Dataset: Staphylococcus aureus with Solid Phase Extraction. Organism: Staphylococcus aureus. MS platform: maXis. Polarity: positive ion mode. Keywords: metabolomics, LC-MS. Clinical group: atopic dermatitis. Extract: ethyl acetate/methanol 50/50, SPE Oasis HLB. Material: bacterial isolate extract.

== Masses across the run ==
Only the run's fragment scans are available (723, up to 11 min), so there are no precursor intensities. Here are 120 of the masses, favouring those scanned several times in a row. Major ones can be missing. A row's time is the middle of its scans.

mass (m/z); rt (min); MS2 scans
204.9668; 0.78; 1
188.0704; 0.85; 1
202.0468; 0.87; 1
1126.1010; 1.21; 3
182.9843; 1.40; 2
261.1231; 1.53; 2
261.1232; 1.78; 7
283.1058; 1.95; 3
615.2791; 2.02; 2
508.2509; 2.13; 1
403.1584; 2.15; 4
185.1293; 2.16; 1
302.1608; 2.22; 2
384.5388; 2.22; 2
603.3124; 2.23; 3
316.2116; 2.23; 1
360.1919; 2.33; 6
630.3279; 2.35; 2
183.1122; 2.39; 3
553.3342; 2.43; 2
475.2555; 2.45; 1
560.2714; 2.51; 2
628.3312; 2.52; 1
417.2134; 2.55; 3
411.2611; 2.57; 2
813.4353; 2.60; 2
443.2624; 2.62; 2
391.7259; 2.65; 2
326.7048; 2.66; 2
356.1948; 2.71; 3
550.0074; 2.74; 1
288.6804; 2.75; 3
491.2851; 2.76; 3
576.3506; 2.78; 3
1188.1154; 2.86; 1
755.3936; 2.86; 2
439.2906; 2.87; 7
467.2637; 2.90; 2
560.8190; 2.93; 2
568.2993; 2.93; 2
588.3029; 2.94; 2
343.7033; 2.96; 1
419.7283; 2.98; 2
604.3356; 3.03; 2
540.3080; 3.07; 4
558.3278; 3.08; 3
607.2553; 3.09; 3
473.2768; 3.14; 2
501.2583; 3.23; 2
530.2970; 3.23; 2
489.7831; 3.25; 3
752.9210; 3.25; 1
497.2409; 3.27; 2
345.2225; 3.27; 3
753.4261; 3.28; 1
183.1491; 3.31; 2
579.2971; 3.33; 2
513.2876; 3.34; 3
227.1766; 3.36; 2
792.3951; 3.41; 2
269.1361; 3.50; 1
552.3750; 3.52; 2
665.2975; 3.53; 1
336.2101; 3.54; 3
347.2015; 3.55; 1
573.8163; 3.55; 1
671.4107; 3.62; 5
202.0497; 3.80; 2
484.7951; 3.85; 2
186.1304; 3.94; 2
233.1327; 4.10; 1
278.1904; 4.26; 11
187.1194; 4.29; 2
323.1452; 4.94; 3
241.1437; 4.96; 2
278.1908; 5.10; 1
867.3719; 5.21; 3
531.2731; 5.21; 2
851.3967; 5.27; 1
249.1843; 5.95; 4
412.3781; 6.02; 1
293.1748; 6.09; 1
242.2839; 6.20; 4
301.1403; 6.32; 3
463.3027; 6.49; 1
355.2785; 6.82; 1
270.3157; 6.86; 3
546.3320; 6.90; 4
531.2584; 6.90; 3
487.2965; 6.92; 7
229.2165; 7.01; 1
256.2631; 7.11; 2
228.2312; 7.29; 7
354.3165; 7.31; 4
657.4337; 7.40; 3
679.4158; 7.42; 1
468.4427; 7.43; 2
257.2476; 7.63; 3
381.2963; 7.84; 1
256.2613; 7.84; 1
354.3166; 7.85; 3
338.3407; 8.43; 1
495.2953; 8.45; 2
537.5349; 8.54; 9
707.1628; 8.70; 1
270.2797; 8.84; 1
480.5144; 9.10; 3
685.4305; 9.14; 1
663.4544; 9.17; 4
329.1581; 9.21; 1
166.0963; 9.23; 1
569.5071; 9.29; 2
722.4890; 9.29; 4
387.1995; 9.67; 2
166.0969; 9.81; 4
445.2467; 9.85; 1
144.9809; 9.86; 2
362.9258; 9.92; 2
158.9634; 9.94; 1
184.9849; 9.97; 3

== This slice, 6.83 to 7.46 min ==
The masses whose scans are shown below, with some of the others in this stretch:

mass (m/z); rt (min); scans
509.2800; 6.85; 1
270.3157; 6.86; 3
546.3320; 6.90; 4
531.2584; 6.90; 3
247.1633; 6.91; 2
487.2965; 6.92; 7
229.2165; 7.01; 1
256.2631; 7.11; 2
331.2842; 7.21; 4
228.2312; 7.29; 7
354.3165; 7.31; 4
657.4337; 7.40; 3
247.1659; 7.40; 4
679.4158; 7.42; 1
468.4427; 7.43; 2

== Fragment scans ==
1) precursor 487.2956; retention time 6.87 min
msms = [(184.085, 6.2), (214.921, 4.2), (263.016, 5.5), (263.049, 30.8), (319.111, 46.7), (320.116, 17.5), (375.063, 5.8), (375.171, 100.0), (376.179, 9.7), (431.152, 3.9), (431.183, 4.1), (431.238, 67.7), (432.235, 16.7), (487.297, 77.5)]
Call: Tentatively CC(C)(C)c1cc2c(c(C(C)(C)C)c1)OP(=O)(O)Oc1c(cc(C(C)(C)C)cc1C(C)(C)C)C2 (C29H43O4P, [M+H]+). Class: Organic phosphoric acids and derivatives.
Structure candidates for C29H43O4P [M+H]+, most likely first:
  CC(C)(C)c1cc2c(c(C(C)(C)C)c1)OP(=O)(O)Oc1c(cc(C(C)(C)C)cc1C(C)(C)C)C2: 0.55
  COP1(=O)Oc2c(cc(C(C)(C)C)cc2C(C)(C)C)-c2cc(C(C)(C)C)cc(C(C)(C)C)c2O1: 0.03
  CC(C)(C)c1cc(C(C)(C)C)c2cc1Cc1cc(c(C(C)(C)C)cc1C(C)(C)C)OP(=O)(O)O2: 0.03
  none of these: 0.39
Peak formulas, by exact mass:
  m/z 319.111 C17H20O4P+
  m/z 375.171 C21H28O4P+
  m/z 487.297 C29H44O4P+ (precursor)

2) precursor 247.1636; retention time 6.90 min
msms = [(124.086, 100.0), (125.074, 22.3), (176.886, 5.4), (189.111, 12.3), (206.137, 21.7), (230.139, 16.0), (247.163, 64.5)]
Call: Ion formula probably C12H19N6+. A better scan would help confirm this.
Peak formulas, by exact mass:
  m/z 124.086 C6H10N3+
  m/z 189.111 C10H13N4+
  m/z 206.137 C10H16N5+
  m/z 230.139 C12H16N5+
  m/z 247.163 C12H19N6+ (precursor)

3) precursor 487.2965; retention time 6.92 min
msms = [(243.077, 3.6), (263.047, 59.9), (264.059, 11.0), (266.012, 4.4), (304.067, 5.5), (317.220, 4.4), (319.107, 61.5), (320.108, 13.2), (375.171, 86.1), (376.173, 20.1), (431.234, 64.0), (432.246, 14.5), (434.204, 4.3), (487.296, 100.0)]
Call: Tentatively CC(C)(C)c1cc2c(c(C(C)(C)C)c1)OP(=O)(O)Oc1c(cc(C(C)(C)C)cc1C(C)(C)C)C2 (C29H43O4P, [M+H]+). Class: Organic phosphoric acids and derivatives.
Structure candidates for C29H43O4P [M+H]+, most likely first:
  CC(C)(C)c1cc2c(c(C(C)(C)C)c1)OP(=O)(O)Oc1c(cc(C(C)(C)C)cc1C(C)(C)C)C2: 0.52
  CC(C)(C)c1ccc2c(C(C)(C)C)c1Cc1c(C(C)(C)C)ccc(c1C(C)(C)C)OP(=O)(O)O2: 0.04
  COP1(=O)Oc2c(cc(C(C)(C)C)cc2C(C)(C)C)-c2cc(C(C)(C)C)cc(C(C)(C)C)c2O1: 0.04
  CC(C)(C)c1cc2c(c(C(C)(C)C)c1)Cc1c(cc(C(C)(C)C)cc1C(C)(C)C)OP(=O)(O)O2: 0.04
  none of these: 0.36
Peak formulas, by exact mass:
  m/z 317.220 C17H34O3P+
  m/z 319.107 C17H20O4P+
  m/z 375.171 C21H28O4P+
  m/z 431.234 C25H36O4P+
  m/z 487.296 C29H44O4P+ (precursor)

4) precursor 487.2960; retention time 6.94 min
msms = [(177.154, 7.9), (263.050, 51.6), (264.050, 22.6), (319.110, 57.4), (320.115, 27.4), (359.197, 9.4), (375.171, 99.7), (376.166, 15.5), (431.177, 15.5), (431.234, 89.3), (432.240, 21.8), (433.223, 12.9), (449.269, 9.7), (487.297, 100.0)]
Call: Tentatively CC(C)(C)c1cc2c(c(C(C)(C)C)c1)OP(=O)(O)Oc1c(cc(C(C)(C)C)cc1C(C)(C)C)C2 (C29H43O4P, [M+H]+). Class: Organic phosphoric acids and derivatives.
Structure candidates for C29H43O4P [M+H]+, most likely first:
  CC(C)(C)c1cc2c(c(C(C)(C)C)c1)OP(=O)(O)Oc1c(cc(C(C)(C)C)cc1C(C)(C)C)C2: 0.54
  COP1(=O)Oc2c(cc(C(C)(C)C)cc2C(C)(C)C)-c2cc(C(C)(C)C)cc(C(C)(C)C)c2O1: 0.03
  CC(C)(C)c1cc(C(C)(C)C)c2cc1Cc1cc(c(C(C)(C)C)cc1C(C)(C)C)OP(=O)(O)O2: 0.03
  none of these: 0.40
Peak formulas, by exact mass:
  m/z 319.110 C17H20O4P+
  m/z 375.171 C21H28O4P+
  m/z 431.234 C25H36O4P+
  m/z 487.297 C29H44O4P+ (precursor)

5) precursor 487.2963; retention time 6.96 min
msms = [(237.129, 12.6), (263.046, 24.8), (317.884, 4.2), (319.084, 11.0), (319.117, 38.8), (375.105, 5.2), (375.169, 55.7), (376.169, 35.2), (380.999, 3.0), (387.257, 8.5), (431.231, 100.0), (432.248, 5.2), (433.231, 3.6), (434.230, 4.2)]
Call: Tentatively CC(C)(C)c1cc2c(c(C(C)(C)C)c1)OP(=O)(O)Oc1c(cc(C(C)(C)C)cc1C(C)(C)C)C2 (C29H43O4P, [M+H]+). Class: Organic phosphoric acids and derivatives. A better scan would help confirm this.
Structure candidates for C29H43O4P [M+H]+, most likely first:
  CC(C)(C)c1cc2c(c(C(C)(C)C)c1)OP(=O)(O)Oc1c(cc(C(C)(C)C)cc1C(C)(C)C)C2: 0.51
  COP1(=O)Oc2c(cc(C(C)(C)C)cc2C(C)(C)C)-c2cc(C(C)(C)C)cc(C(C)(C)C)c2O1: 0.03
  CC(C)(C)c1cc(C(C)(C)C)c2cc1Cc1cc(c(C(C)(C)C)cc1C(C)(C)C)OP(=O)(O)O2: 0.03
  none of these: 0.43
Peak formulas, by exact mass:
  m/z 375.169 C21H28O4P+
  m/z 431.231 C25H36O4P+

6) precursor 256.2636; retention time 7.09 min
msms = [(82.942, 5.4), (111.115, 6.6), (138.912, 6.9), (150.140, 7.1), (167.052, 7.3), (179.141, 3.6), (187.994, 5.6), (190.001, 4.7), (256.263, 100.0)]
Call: Ion formula probably C16H34NO+. A better scan would help confirm this.

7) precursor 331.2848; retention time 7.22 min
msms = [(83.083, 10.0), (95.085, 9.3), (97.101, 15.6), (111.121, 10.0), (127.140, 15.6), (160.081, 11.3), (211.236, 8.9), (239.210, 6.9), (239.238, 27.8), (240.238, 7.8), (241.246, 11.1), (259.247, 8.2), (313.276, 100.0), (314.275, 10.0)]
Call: Composition C19H39O4+; not identified further.

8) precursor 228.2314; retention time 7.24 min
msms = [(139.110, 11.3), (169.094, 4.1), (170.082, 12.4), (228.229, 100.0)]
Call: Ion formula probably C14H30NO+.

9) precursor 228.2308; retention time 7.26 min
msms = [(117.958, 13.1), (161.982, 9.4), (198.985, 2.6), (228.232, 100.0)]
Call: Composition C14H30NO+; not identified further. A better scan would help confirm this.

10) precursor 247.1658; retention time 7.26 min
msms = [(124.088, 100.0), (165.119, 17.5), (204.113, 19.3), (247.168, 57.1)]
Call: Composition C12H19N6+; not identified further. A better scan would help confirm this.
Peak formulas, by exact mass:
  m/z 124.088 C6H10N3+
  m/z 247.168 C12H19N6+ (precursor)

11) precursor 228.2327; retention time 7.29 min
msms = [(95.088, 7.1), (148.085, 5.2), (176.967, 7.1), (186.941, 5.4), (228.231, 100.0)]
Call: Ion formula probably C14H30NO+. A better scan would help confirm this.

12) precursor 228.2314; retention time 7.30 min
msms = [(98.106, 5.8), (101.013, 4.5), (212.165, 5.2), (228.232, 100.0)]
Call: Ion formula probably C14H30NO+.

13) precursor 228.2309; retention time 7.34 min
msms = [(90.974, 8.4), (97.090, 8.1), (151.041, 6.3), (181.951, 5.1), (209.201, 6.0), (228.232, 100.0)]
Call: Ion formula probably C14H30NO+. A better scan would help confirm this.

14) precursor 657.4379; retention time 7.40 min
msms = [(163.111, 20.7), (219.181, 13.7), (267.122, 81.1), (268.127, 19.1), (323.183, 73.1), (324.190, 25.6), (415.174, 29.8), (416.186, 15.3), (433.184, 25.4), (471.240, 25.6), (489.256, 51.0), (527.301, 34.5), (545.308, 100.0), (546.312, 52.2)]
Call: Tentatively CC(C)(C)c1cc(CCC(=O)OCC(CO)(CO)COC(=O)CCc2cc(C(C)(C)C)c(O)c(C(C)(C)C)c2)cc(C(C)(C)C)c1O (C39H60O8, [M+H]+). Class: Benzene and substituted derivatives. A better scan would help confirm this.
Structure candidates for C39H60O8 [M+H]+, most likely first:
  CC(C)(C)c1cc(CCC(=O)OCC(CO)(CO)COC(=O)CCc2cc(C(C)(C)C)c(O)c(C(C)(C)C)c2)cc(C(C)(C)C)c1O: 0.52
  CC(C)(C)c1cc(CCC(=O)OCC(C)(COC(=O)CCc2cc(C(C)(C)C)c(O)c(C(C)(C)C)c2)C(O)O)cc(C(C)(C)C)c1O: 0.03
  none of these: 0.45
Peak formulas, by exact mass:
  m/z 163.111 C11H15O+
  m/z 267.122 C14H19O5+
  m/z 323.183 C18H27O5+
  m/z 415.174 C23H27O7+
  m/z 433.184 C23H29O8+
  m/z 471.240 C27H35O7+
  m/z 527.301 C31H43O7+
  m/z 545.308 C31H45O8+

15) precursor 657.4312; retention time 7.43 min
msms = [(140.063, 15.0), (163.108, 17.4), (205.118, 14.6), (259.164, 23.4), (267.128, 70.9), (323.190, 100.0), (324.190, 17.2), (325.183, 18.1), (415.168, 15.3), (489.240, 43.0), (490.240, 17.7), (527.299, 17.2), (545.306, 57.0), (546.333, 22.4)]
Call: Ion formula probably C39H61O8+. A better scan would help confirm this. Much of the strong signal is not assigned to this ion.

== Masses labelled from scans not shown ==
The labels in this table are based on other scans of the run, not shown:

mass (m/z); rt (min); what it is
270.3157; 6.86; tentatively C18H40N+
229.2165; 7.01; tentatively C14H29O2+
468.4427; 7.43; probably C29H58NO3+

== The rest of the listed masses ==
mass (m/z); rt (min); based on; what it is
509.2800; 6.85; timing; probably [M+Na]+ of the molecule that gives 487.2965 (C29H43O4P), usually a lab contaminant
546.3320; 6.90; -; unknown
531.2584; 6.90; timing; probably [M+2Na-H]+ of the molecule that gives 487.2965 (C29H43O4P), usually a lab contaminant
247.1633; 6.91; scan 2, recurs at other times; tentatively C12H19N6+ (perhaps background, or a peak's tail)
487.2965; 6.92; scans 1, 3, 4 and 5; tentatively CC(C)(C)c1cc2c(c(C(C)(C)C)c1)OP(=O)(O)Oc1c(cc(C(C)(C)C)cc1C(C)(C)C)C2, C29H43O4P [M+H]+, usually a lab contaminant
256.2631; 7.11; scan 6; tentatively C16H34NO+
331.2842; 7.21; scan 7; probably C19H39O4+
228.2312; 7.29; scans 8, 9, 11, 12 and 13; tentatively C14H30NO+
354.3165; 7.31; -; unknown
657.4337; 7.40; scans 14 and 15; tentatively CC(C)(C)c1cc(CCC(=O)OCC(CO)(CO)COC(=O)CCc2cc(C(C)(C)C)c(O)c(C(C)(C)C)c2)cc(C(C)(C)C)c1O, C39H60O8 [M+H]+, usually a lab contaminant
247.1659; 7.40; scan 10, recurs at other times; probably C12H19N6+ (perhaps background, or a peak's tail)
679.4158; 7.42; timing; probably [M+Na]+ of the molecule that gives 657.4337 (C39H60O8), usually a lab contaminant

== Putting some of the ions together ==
- At 6.92 min, 3 masses probably come from one molecule, tentatively CC(C)(C)c1cc2c(c(C(C)(C)C)c1)OP(=O)(O)Oc1c(cc(C(C)(C)C)cc1C(C)(C)C)C2 (C29H43O4P), usually a lab contaminant: 487.2965 [M+H]+, 509.2800 [M+Na]+ and 531.2584 [M+2Na-H]+.
- At 7.40 min, 2 masses probably come from one molecule, tentatively CC(C)(C)c1cc(CCC(=O)OCC(CO)(CO)COC(=O)CCc2cc(C(C)(C)C)c(O)c(C(C)(C)C)c2)cc(C(C)(C)C)c1O (C39H60O8), usually a lab contaminant: 657.4337 [M+H]+ and 679.4158 [M+Na]+.